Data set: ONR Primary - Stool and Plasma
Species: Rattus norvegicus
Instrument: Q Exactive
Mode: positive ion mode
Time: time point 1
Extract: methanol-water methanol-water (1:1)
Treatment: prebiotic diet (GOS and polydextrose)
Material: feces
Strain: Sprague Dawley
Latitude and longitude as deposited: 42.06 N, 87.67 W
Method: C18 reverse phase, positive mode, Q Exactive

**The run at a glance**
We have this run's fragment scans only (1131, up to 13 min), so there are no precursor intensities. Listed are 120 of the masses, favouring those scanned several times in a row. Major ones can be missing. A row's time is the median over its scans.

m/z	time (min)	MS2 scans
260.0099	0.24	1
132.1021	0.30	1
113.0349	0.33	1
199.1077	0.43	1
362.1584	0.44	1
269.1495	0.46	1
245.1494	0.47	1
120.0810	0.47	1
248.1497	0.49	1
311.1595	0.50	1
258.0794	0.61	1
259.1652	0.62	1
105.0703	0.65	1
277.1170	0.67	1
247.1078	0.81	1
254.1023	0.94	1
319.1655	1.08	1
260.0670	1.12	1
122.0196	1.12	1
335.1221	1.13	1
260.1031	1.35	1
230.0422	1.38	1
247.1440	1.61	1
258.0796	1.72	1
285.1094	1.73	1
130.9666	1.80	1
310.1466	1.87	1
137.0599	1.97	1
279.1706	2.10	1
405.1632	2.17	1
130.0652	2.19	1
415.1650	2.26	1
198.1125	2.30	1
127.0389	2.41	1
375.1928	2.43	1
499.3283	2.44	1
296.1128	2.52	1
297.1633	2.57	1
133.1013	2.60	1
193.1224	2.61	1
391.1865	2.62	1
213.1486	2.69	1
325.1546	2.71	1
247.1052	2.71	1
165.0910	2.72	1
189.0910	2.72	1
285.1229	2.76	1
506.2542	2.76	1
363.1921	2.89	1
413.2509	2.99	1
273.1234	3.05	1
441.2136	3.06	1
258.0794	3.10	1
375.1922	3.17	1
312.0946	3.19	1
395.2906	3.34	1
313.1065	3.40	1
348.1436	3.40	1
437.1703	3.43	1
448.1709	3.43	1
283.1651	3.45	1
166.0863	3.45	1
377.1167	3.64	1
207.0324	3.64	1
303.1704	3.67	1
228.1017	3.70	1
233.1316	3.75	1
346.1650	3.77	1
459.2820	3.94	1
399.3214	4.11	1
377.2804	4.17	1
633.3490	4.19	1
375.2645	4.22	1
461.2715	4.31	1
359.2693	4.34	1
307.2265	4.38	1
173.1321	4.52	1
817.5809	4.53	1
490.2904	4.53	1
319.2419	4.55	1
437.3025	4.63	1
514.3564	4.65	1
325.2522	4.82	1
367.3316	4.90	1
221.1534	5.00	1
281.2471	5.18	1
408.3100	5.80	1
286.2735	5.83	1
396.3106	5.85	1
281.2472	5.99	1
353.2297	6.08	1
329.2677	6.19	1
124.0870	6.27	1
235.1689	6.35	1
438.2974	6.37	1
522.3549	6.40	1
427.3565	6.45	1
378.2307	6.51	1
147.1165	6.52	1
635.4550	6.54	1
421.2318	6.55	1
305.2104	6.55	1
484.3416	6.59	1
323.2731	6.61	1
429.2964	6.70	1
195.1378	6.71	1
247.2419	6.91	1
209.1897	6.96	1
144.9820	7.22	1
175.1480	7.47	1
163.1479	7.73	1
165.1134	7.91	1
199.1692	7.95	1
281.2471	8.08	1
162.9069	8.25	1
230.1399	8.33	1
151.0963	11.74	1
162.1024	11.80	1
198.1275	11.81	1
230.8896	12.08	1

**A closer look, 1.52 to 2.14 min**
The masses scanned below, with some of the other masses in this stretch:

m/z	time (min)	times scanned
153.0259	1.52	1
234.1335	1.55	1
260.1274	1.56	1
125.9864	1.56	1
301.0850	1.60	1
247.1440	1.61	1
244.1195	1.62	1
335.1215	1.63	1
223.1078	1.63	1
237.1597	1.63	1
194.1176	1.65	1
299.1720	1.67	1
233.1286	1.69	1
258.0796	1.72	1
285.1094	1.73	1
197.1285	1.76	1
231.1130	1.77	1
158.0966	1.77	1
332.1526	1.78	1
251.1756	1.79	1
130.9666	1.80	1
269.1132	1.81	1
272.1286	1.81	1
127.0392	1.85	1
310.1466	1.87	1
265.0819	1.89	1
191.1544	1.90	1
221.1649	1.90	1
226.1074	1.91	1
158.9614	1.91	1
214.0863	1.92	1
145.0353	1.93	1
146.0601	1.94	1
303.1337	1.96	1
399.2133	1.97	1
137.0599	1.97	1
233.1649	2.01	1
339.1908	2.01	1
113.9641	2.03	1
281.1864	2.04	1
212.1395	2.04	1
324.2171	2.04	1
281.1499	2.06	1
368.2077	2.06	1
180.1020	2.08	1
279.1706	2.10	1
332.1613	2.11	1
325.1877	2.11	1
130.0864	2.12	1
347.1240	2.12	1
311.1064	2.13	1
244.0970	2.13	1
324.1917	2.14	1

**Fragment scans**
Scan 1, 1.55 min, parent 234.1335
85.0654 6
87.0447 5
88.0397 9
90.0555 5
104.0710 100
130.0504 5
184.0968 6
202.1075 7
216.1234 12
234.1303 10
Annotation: Tentatively Methyl pantothenate, COC(=O)CCNC(=O)C(O)C(C)(C)CO (C10H19NO5, [M+H]+).
Assigned peaks:
m/z 216.1234 C10H18NO4+ loss of H2O
m/z 202.1075 C9H16NO4+ loss of CH4O
m/z 184.0968 C9H14NO3+
m/z 130.0504 C5H8NO3+ loss of C5H12O2
m/z 104.0710 C4H10NO2+ loss of C6H10O3
m/z 90.0555 C3H8NO2+ loss of C7H12O3
m/z 88.0397 C3H6NO2+ loss of C7H14O3
m/z 87.0447 C4H7O2+ loss of C6H13NO3
m/z 85.0654 C5H9O+ loss of C5H11NO4
Candidates for C10H19NO5 [M+H]+, with the chance of each:
Methyl pantothenate, COC(=O)CCNC(=O)C(O)C(C)(C)CO (0.65)
not listed (0.35)

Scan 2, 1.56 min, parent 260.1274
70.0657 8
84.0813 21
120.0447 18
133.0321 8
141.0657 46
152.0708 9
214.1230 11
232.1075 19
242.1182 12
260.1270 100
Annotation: Mass differences fit H2O to 242.1182, CH2O2 to 214.1230. Low-mass fragments fit 152.0708 C8H10NO2+, 84.0813 C5H10N+, 70.0657 C4H8N+. Possible markers: 84.0813 (lysine or pipecolate immonium), 70.0657 (proline immonium). No confident formula. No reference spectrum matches.

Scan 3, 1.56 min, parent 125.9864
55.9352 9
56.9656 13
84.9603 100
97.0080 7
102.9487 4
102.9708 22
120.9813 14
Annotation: Likely calcium adduct ion: CaC3H4NO2+.

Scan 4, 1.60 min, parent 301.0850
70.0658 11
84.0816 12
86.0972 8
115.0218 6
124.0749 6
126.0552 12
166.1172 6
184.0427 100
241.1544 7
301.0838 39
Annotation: Ion formula probably C12H17N2O5S+.
Assigned peaks:
m/z 301.0838 C12H17N2O5S+ precursor
m/z 184.0427 C8H10NO2S+ loss of C4H7NO3
m/z 126.0552 C6H8NO2+ loss of C6H9NO3S
m/z 115.0218 C5H7OS+ loss of C7H10N2O4
m/z 86.0972 C5H12N+
m/z 84.0816 C5H10N+
m/z 70.0658 C4H8N+

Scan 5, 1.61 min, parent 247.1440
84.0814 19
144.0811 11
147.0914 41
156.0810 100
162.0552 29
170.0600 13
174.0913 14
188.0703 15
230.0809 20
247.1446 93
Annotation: Ion formula probably C14H19N2O2+.
Assigned peaks:
m/z 247.1446 C14H19N2O2+ precursor
m/z 188.0703 C11H10NO2+ loss of C3H9N
m/z 174.0913 C11H12NO+ loss of C3H7NO
m/z 170.0600 C11H8NO+
m/z 162.0552 C9H8NO2+ loss of C5H11N
m/z 156.0810 C11H10N+ loss of C3H9NO2
m/z 147.0914 C9H11N2+ loss of C5H8O2
m/z 144.0811 C10H10N+ loss of C4H9NO2
m/z 84.0814 C5H10N+ loss of C9H9NO2

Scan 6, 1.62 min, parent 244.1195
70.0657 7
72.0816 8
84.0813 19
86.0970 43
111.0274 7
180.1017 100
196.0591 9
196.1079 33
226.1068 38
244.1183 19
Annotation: Likely formula C11H17NO5 ([M+H]+, ion C11H18NO5+).
Assigned peaks:
m/z 244.1183 C11H18NO5+ precursor
m/z 180.1017 C10H14NO2+ loss of CH2O2 + H2O
m/z 86.0970 C5H12N+ loss of C6H6O5
m/z 84.0813 C5H10N+ loss of C6H8O5
m/z 72.0816 C4H10N+ loss of C7H8O5
m/z 70.0657 C4H8N+ loss of C7H10O5

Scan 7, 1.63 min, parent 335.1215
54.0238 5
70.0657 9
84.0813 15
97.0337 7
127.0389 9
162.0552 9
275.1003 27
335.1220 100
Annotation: Ion formula probably C14H20N2NaO6+. This ion alone may not settle the call.
Assigned peaks:
m/z 335.1220 C14H20N2NaO6+ precursor
m/z 275.1003 C12H16N2NaO4+ loss of C2H4O2
m/z 162.0552 C9H8NO2+ loss of C5H12NNaO4
m/z 127.0389 C6H7O3+
m/z 84.0813 C5H10N+
m/z 70.0657 C4H8N+

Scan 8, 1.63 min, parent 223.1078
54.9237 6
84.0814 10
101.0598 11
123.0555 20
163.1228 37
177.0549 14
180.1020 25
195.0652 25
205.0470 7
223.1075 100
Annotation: Tentatively 5-(3-carbamoylpyridin-1-ium-1-yl)pentanoic acid, NC(=O)c1ccc[n+](CCCCC(=O)O)c1 (C11H15N2O3, [M]+).
Assigned peaks:
m/z 223.1075 C11H15N2O3+ precursor
m/z 180.1020 C10H14NO2+ loss of HNCO
m/z 177.0549 C10H9O3+ loss of CH6N2
m/z 123.0555 C6H7N2O+ loss of C5H8O2
m/z 101.0598 C5H9O2+ loss of C6H6N2O
m/z 84.0814 C5H10N+ loss of C6H5NO3
Candidates for C11H15N2O3 [M]+, with the chance of each:
5-(3-carbamoylpyridin-1-ium-1-yl)pentanoic acid, NC(=O)c1ccc[n+](CCCCC(=O)O)c1 (0.68)
not listed (0.32)

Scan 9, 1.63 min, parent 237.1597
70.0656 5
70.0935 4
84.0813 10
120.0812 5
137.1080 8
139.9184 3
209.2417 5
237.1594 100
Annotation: Tentatively Levodropropizine, OCC(O)CN1CCN(c2ccccc2)CC1 (C13H20N2O2, [M+H]+).
Assigned peaks:
m/z 237.1594 C13H21N2O2+ precursor
m/z 137.1080 C8H13N2+ loss of C5H8O2
m/z 120.0812 C8H10N+ loss of C5H11NO2
m/z 84.0813 C5H10N+ loss of C8H11NO2
m/z 70.0656 C4H8N+ loss of C9H13NO2
Candidates for C13H20N2O2 [M+H]+, with the chance of each:
Levodropropizine, OCC(O)CN1CCN(c2ccccc2)CC1 (0.56)
not listed (0.44)

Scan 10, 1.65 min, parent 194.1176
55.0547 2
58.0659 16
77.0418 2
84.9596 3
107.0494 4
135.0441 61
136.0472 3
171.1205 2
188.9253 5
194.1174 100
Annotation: Tentatively (4-carboxyphenyl)methyl-trimethylazanium, C[N+](C)(C)Cc1ccc(C(=O)O)cc1 (C11H16NO2, [M]+).
Assigned peaks:
m/z 194.1174 C11H16NO2+ precursor
m/z 135.0441 C8H7O2+ loss of C3H9N
m/z 107.0494 C7H7O+ loss of C4H9NO
m/z 58.0659 C3H8N+ loss of C8H8O2
Candidates for C11H16NO2 [M]+, with the chance of each:
(4-carboxyphenyl)methyl-trimethylazanium, C[N+](C)(C)Cc1ccc(C(=O)O)cc1 (0.56)
(3-carboxyphenyl)methyl-trimethylazanium, C[N+](C)(C)Cc1cccc(C(=O)O)c1 (0.06)
not listed (0.38)

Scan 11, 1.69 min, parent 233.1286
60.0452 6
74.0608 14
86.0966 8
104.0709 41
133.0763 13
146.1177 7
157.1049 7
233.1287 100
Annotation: Low-mass fragments fit 133.0763 C8H9N2+, 86.0966 C5H12N+. Possible markers: 86.0966 (leucine or isoleucine immonium). No confident formula. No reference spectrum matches.

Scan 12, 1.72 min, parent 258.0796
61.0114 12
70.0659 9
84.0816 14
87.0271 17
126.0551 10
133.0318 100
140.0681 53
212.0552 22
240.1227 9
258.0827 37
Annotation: Low-mass fragments fit 126.0551 C6H8NO2+. No confident formula. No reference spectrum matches.

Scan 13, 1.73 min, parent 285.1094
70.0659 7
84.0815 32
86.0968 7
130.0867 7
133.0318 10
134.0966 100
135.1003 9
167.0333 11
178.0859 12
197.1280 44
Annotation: Low-mass fragments fit 134.0966 C9H12N+, 130.0867 C6H12NO2+, 86.0968 C5H12N+, 84.0815 C5H10N+. Possible markers: 84.0815 (lysine or pipecolate immonium). No confident formula. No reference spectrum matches.

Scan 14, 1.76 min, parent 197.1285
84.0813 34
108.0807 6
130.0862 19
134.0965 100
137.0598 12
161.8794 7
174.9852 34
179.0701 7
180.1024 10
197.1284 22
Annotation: Tentatively alpha-Amino-1H-pyrrole-1-hexanoic acid, NC(CCCCn1cccc1)C(=O)O (C10H16N2O2, [M+H]+).
Assigned peaks:
m/z 197.1284 C10H17N2O2+ precursor
m/z 180.1024 C10H14NO2+ loss of NH3
m/z 137.0598 C8H9O2+ loss of C2H8N2
m/z 134.0965 C9H12N+ loss of CH5NO2
m/z 130.0862 C6H12NO2+ loss of C4H5N
m/z 108.0807 C7H10N+ loss of C3H7NO2
m/z 84.0813 C5H10N+ loss of C5H7NO2
Candidates for C10H16N2O2 [M+H]+, with the chance of each:
alpha-Amino-1H-pyrrole-1-hexanoic acid, NC(CCCCn1cccc1)C(=O)O (0.70)
not listed (0.30)

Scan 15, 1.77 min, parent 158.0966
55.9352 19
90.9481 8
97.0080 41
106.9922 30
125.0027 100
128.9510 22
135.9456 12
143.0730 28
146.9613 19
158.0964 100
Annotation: Ion formula C11H12N+; adduct and structure open. Possibly formed in the source. Some main peaks are unassigned, so the spectrum may be mixed.

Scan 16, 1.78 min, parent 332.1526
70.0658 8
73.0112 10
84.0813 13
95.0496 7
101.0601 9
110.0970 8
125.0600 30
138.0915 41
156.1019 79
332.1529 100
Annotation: Ion formula probably C15H26NO5S+.
Assigned peaks:
m/z 332.1529 C15H26NO5S+ precursor
m/z 156.1019 C8H14NO2+ loss of C7H12O3S
m/z 138.0915 C8H12NO+ loss of C7H14O4S
m/z 125.0600 C7H9O2+
m/z 110.0970 C7H12N+
m/z 101.0601 C5H9O2+
m/z 95.0496 C6H7O+
m/z 84.0813 C5H10N+
m/z 73.0112 C3H5S+
m/z 70.0658 C4H8N+

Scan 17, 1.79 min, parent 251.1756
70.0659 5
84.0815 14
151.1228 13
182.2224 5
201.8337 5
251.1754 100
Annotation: Ion formula probably C14H23N2O2+.
Assigned peaks:
m/z 251.1754 C14H23N2O2+ precursor
m/z 151.1228 C9H15N2+ loss of C5H8O2
m/z 84.0815 C5H10N+ loss of C9H13NO2
m/z 70.0659 C4H8N+ loss of C10H15NO2

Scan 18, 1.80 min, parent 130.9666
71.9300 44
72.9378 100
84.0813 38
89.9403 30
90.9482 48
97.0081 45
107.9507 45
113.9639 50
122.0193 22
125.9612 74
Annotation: Likely inorganic or metal-containing ion.

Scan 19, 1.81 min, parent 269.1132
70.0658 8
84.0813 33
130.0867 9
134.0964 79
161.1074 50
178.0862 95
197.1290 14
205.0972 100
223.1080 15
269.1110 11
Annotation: Likely formula C12H16N2O5 ([M+H]+, ion C12H17N2O5+). Class: Carboxylic acids and derivatives.
Assigned peaks:
m/z 269.1110 C12H17N2O5+ precursor
m/z 223.1080 C11H15N2O3+ loss of CH2O2
m/z 205.0972 C11H13N2O2+ loss of CH2O2 + H2O
m/z 197.1290 C10H17N2O2+ loss of C2O3
m/z 178.0862 C10H12NO2+ loss of C2H5NO3
m/z 161.1074 C10H13N2+ loss of C2H4O5
m/z 134.0964 C9H12N+ loss of C3H5NO5
m/z 130.0867 C6H12NO2+ loss of C6H5NO3
m/z 84.0813 C5H10N+ loss of C7H7NO5
m/z 70.0658 C4H8N+ loss of C8H9NO5
Candidates for C12H16N2O5 [M+H]+, with the chance of each:
NC(CCCCn1c(C=O)ccc1C(=O)O)C(=O)O (in silico) (0.18)
not listed (0.82)

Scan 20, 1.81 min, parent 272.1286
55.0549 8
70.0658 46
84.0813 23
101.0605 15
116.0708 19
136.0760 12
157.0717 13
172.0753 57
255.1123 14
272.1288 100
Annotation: Ion formula probably C16H18NO3+. This scan alone may not settle the call.
Assigned peaks:
m/z 272.1288 C16H18NO3+ precursor
m/z 172.0753 C11H10NO+ loss of C5H8O2
m/z 136.0760 C8H10NO+ loss of C8H8O2
m/z 116.0708 C5H10NO2+ loss of C11H8O
m/z 101.0605 C5H9O2+ loss of C11H9NO
m/z 84.0813 C5H10N+ loss of C11H8O3
m/z 70.0658 C4H8N+
m/z 55.0549 C4H7+

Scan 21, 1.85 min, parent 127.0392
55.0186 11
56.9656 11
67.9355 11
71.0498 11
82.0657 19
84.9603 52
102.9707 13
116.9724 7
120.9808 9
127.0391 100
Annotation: Ion formula C6H7O3+; adduct and structure open. This scan alone may not settle the call.

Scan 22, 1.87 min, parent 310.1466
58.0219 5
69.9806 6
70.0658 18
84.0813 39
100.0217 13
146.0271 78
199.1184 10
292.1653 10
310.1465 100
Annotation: Ranked ion formulas (unconfirmed): C16H24NO3S+, score 0.83. The first would be C16H23NO3S as [M+H]+. Under C16H24NO3S+: fragments: 146.0271 C5H8NO2S+, 100.0217 C4H6NS+, 84.0813 C5H10N+, 70.0658 C4H8N+. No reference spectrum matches.

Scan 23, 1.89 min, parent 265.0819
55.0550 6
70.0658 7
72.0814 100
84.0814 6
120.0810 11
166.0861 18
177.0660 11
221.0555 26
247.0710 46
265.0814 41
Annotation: Ion formula probably C12H13N2O5+.
Assigned peaks:
m/z 265.0814 C12H13N2O5+ precursor
m/z 247.0710 C12H11N2O4+ loss of H2O
m/z 221.0555 C10H9N2O4+ loss of C2H4O
m/z 177.0660 C9H9N2O2+ loss of C3H4O3
m/z 166.0861 C9H12NO2+ loss of C3HNO3
m/z 120.0810 C8H10N+ loss of C4H3NO5
m/z 70.0658 C4H8N+ loss of C8H5NO5
m/z 55.0550 C4H7+

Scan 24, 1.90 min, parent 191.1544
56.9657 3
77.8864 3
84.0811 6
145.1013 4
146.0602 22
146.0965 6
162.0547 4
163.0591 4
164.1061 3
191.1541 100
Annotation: Mass differences fit C2H7N to 146.0965. Low-mass fragments fit 146.0965 C10H12N+, 145.1013 C11H13+, 84.0811 C5H10N+. Possible markers: 84.0811 (lysine or pipecolate immonium). No confident formula. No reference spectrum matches.

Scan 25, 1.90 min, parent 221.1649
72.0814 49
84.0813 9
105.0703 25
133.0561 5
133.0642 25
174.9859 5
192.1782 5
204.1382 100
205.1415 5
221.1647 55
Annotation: Likely formula C13H20N2O ([M+H]+, ion C13H21N2O+).
Assigned peaks:
m/z 221.1647 C13H21N2O+ precursor
m/z 204.1382 C13H18NO+ loss of NH3
m/z 133.0642 C9H9O+ loss of C4H12N2
m/z 105.0703 C8H9+ loss of C5H12N2O
m/z 84.0813 C5H10N+ loss of C8H11NO
m/z 72.0814 C4H10N+ loss of C9H11NO

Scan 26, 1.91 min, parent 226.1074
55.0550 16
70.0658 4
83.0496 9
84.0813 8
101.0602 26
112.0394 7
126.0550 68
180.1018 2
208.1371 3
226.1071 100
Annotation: Likely formula C11H15NO4 ([M+H]+, ion C11H16NO4+). This scan alone may not settle the call.
Assigned peaks:
m/z 226.1071 C11H16NO4+ precursor
m/z 126.0550 C6H8NO2+ loss of C5H8O2
m/z 112.0394 C5H6NO2+ loss of C6H10O2
m/z 101.0602 C5H9O2+ loss of C6H7NO2
m/z 84.0813 C5H10N+ loss of C6H6O4
m/z 83.0496 C5H7O+ loss of C6H9NO3
m/z 70.0658 C4H8N+ loss of C7H8O4
m/z 55.0550 C4H7+ loss of C7H9NO4
Candidates for C11H15NO4 [M+H]+, with the chance of each:
5-(3-hydroxy-2-methyl-4-oxo-1-pyridinyl)pentanoic acid, Cc1c(O)c(=O)ccn1CCCCC(=O)O (0.13)
Cc1cc(O)cc(=O)n1CCCCC(=O)O (in silico) (0.05)
not listed (0.82)

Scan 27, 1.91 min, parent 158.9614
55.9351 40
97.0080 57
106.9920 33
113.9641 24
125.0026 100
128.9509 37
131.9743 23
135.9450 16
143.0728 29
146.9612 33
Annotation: Likely salt cluster ion.

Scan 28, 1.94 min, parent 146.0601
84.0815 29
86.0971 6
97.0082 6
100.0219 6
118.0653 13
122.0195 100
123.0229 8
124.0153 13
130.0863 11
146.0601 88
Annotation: Ion formula probably C9H8NO+. Possibly formed in the source. Some main peaks are unassigned, so the spectrum may be mixed.

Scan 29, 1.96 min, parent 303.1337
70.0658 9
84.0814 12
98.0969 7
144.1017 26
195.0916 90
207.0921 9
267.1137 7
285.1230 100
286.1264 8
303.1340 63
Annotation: Tentatively Aspergillspin B, OCC(O)C(O)CC(O)c1nccc2c1[nH]c1ccccc12 (C16H18N2O4, [M+H]+).
Assigned peaks:
m/z 303.1340 C16H19N2O4+ precursor
m/z 285.1230 C16H17N2O3+ loss of H2O
m/z 267.1137 C16H15N2O2+ loss of 2 H2O
m/z 207.0921 C14H11N2+
m/z 195.0916 C13H11N2+ loss of C3H8O4
m/z 144.1017 C7H14NO2+ loss of C9H5NO2
m/z 98.0969 C6H12N+
m/z 84.0814 C5H10N+
m/z 70.0658 C4H8N+
Candidates for C16H18N2O4 [M+H]+, with the chance of each:
Aspergillspin B, OCC(O)C(O)CC(O)c1nccc2c1[nH]c1ccccc12 (0.54)
not listed (0.46)

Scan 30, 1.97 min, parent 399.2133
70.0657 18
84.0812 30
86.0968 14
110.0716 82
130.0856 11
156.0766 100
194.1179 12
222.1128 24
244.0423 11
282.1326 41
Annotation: Low-mass fragments fit 156.0766 C6H10N3O2+, 110.0716 C5H8N3+, 86.0968 C5H12N+, 84.0812 C5H10N+, 70.0657 C4H8N+. Possible markers: 110.0716 (histidine immonium), 84.0812 (lysine or pipecolate immonium), 70.0657 (proline immonium). No confident formula. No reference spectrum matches.

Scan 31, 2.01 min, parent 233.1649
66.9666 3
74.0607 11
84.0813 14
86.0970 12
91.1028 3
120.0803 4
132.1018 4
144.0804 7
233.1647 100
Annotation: Likely formula C14H20N2O ([M+H]+, ion C14H21N2O+). This scan alone may not settle the call.
Assigned peaks:
m/z 233.1647 C14H21N2O+ precursor
m/z 144.0804 C10H10N+ loss of C4H11NO
m/z 120.0803 C8H10N+ loss of C6H11NO
m/z 86.0970 C5H12N+ loss of C9H9NO
m/z 84.0813 C5H10N+ loss of C9H11NO
m/z 74.0607 C3H8NO+ loss of C11H13N
Candidates for C14H20N2O [M+H]+, with the chance of each:
Cc1cccc(C)c1NC(=O)C1CCCCN1 (0.08)
Pyrrocaine, Cc1cccc(C)c1NC(=O)CN1CCCC1 (0.03)
not listed (0.89)

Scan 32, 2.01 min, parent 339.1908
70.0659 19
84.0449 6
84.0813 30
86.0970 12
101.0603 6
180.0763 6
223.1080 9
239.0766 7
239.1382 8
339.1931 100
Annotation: Low-mass fragments fit 101.0603 C5H9O2+, 86.0970 C5H12N+, 84.0813 C5H10N+, 84.0449 C4H6NO+. Possible markers: 86.0970 (leucine or isoleucine immonium), 84.0813 (lysine or pipecolate immonium), 84.0449 (glutamate or glutamine fragment). No confident formula. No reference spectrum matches.

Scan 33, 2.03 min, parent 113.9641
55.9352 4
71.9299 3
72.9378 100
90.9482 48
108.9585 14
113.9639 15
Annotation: Likely iron adduct ion: FeC2H4NO+.

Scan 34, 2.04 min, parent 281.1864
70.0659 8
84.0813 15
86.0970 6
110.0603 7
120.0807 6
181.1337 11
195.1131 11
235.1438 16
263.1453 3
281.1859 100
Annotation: Ion formula probably C15H25N2O3+.
Assigned peaks:
m/z 281.1859 C15H25N2O3+ precursor
m/z 235.1438 C13H19N2O2+ loss of C2H6O
m/z 195.1131 C10H15N2O2+ loss of C5H10O
m/z 181.1337 C10H17N2O+ loss of C5H8O2
m/z 120.0807 C8H10N+ loss of C7H15NO3
m/z 110.0603 C6H8NO+ loss of C9H17NO2
m/z 86.0970 C5H12N+ loss of C10H13NO3
m/z 84.0813 C5H10N+ loss of C10H15NO3
m/z 70.0659 C4H8N+

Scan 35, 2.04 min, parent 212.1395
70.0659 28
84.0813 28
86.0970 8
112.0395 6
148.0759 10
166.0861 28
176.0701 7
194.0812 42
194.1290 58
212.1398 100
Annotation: Mass differences fit H2O to 194.1290. Low-mass fragments fit 112.0395 C5H6NO2+, 86.0970 C5H12N+, 84.0813 C5H10N+. Possible markers: 84.0813 (lysine or pipecolate immonium). No confident formula. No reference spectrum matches.

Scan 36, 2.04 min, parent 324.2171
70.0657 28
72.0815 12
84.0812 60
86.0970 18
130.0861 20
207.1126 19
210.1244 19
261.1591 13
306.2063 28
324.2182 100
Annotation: Ion formula probably C18H30NO4+.
Assigned peaks:
m/z 324.2182 C18H30NO4+ precursor
m/z 306.2063 C18H28NO3+ loss of H2O
m/z 130.0861 C6H12NO2+ loss of C12H18O2
m/z 86.0970 C5H12N+
m/z 84.0812 C5H10N+
m/z 72.0815 C4H10N+
m/z 70.0657 C4H8N+

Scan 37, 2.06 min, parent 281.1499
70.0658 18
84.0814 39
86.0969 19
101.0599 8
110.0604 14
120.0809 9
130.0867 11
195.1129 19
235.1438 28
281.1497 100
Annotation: Ranked ion formulas (unconfirmed): C14H21N2O4+, score 0.67. The first would be C14H20N2O4 as [M+H]+. Under C14H21N2O4+: fragments: 235.1438 C13H19N2O2+, 195.1129 C10H15N2O2+, 130.0867 C6H12NO2+, 120.0809 C8H10N+, 110.0604 C6H8NO+, 101.0599 C5H9O2+, 86.0969 C5H12N+, 84.0814 C5H10N+, 70.0658 C4H8N+. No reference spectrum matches.

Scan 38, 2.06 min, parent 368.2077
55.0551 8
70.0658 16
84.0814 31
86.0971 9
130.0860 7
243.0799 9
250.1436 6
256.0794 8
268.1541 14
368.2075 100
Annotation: Low-mass fragments fit 86.0971 C5H12N+, 84.0814 C5H10N+, 70.0658 C4H8N+. Possible markers: 86.0971 (leucine or isoleucine immonium), 84.0814 (lysine or pipecolate immonium), 70.0658 (proline immonium). Ranked ion formulas (unconfirmed): C19H30NO6+, score 0.10. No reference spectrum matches.

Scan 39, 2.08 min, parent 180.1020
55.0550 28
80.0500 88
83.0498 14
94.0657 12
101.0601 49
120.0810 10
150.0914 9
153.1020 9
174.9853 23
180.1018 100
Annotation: Tentatively carboxybutylpyridinium, O=C(O)CCCC[n+]1ccccc1 (C10H14NO2, [M]+).
Assigned peaks:
m/z 180.1018 C10H14NO2+ precursor
m/z 150.0914 C9H12NO+ loss of CH2O
m/z 120.0810 C8H10N+ loss of C2H4O2
m/z 101.0601 C5H9O2+ loss of C5H5N
m/z 94.0657 C6H8N+ loss of C4H6O2
m/z 83.0498 C5H7O+ loss of C5H7NO
m/z 80.0500 C5H6N+ loss of C5H8O2
m/z 55.0550 C4H7+ loss of C6H7NO2
Candidates for C10H14NO2 [M]+, with the chance of each:
carboxybutylpyridinium, O=C(O)CCCC[n+]1ccccc1 (0.69)
not listed (0.31)

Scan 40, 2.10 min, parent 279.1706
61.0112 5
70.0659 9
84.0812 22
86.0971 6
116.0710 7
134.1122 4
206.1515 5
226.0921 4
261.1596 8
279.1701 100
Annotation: Ion formula probably C15H23N2O3+.
Assigned peaks:
m/z 279.1701 C15H23N2O3+ precursor
m/z 261.1596 C15H21N2O2+ loss of H2O
m/z 116.0710 C5H10NO2+ loss of C10H13NO
m/z 86.0971 C5H12N+ loss of C10H11NO3
m/z 84.0812 C5H10N+ loss of C10H13NO3
m/z 70.0659 C4H8N+

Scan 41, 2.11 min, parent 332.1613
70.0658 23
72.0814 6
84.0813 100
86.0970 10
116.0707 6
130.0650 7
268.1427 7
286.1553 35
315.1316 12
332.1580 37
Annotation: Ranked ion formulas (unconfirmed): C17H22N3O4+, score 0.62. The first would be C17H21N3O4 as [M+H]+. Under C17H22N3O4+: assigned ions: 286.1553 C16H20N3O2+, 130.0650 C9H8N+, 116.0707 C5H10NO2+, 86.0970 C5H12N+, 84.0813 C5H10N+, 72.0814 C4H10N+, 70.0658 C4H8N+. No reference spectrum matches.

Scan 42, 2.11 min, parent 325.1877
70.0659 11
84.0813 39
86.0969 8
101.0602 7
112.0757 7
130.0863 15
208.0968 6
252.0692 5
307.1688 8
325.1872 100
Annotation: Low-mass fragments fit 130.0863 C6H12NO2+, 112.0757 C6H10NO+, 101.0602 C5H9O2+, 86.0969 C5H12N+, 84.0813 C5H10N+, 70.0659 C4H8N+. Possible markers: 86.0969 (leucine or isoleucine immonium), 84.0813 (lysine or pipecolate immonium), 70.0659 (proline immonium). No confident formula. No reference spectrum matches.

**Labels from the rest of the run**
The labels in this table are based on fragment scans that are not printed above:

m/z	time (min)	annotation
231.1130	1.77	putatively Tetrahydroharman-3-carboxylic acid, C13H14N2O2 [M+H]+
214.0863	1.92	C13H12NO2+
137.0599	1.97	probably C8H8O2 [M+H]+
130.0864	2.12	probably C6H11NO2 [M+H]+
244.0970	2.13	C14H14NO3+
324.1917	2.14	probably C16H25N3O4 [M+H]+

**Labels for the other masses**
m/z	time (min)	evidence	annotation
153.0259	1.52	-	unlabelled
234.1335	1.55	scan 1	tentatively Methyl pantothenate, C10H19NO5 [M+H]+
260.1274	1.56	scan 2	unlabelled
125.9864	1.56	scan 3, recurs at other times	probably a calcium adduct ion (perhaps background, or a peak's tail)
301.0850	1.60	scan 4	tentatively C12H17N2O5S+
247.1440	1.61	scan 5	tentatively C14H19N2O2+
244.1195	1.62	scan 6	probably C11H17NO5 [M+H]+
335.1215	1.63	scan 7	tentatively C14H20N2NaO6+
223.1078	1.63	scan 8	tentatively 5-(3-carbamoylpyridin-1-ium-1-yl)pentanoic acid, C11H15N2O3 [M]+
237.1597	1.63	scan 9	tentatively Levodropropizine, C13H20N2O2 [M+H]+
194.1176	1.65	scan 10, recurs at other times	tentatively (4-carboxyphenyl)methyl-trimethylazanium, C11H16NO2 [M]+, usually a lab contaminant (perhaps background, or a peak's tail)
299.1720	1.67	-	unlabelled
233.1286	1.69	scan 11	unlabelled
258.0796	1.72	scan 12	unlabelled
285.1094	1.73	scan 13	unlabelled
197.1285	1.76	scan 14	tentatively alpha-Amino-1H-pyrrole-1-hexanoic acid, C10H16N2O2 [M+H]+
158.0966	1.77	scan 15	probably C11H12N+ (the spectrum may be mixed)
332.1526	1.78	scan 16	tentatively C15H26NO5S+
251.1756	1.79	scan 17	tentatively C14H23N2O2+
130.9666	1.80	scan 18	probably an inorganic or metal-containing ion
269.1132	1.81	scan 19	probably C12H16N2O5 [M+H]+
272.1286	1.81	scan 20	tentatively C16H18NO3+
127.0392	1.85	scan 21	probably C6H7O3+
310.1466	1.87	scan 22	unlabelled
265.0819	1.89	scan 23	tentatively C12H13N2O5+
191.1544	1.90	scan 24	unlabelled
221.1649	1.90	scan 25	probably C13H20N2O [M+H]+
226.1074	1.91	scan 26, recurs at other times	probably C11H15NO4 [M+H]+ (perhaps background, or a peak's tail)
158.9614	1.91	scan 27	probably a salt cluster ion
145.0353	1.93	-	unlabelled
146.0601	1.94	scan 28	tentatively C9H8NO+ (the spectrum may be mixed)
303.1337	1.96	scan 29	tentatively Aspergillspin B, C16H18N2O4 [M+H]+
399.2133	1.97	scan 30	unlabelled
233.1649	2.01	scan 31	probably C14H20N2O [M+H]+
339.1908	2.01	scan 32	unlabelled
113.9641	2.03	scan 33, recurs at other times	probably an iron adduct ion (perhaps background, or a peak's tail)
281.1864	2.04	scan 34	tentatively C15H25N2O3+
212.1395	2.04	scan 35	unlabelled
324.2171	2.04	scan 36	tentatively C18H30NO4+
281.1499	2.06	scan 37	unlabelled
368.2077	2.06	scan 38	unlabelled
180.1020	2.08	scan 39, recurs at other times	tentatively carboxybutylpyridinium, C10H14NO2 [M]+ (perhaps background, or a peak's tail)
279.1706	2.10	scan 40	tentatively C15H23N2O3+
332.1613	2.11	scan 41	unlabelled
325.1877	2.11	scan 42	unlabelled
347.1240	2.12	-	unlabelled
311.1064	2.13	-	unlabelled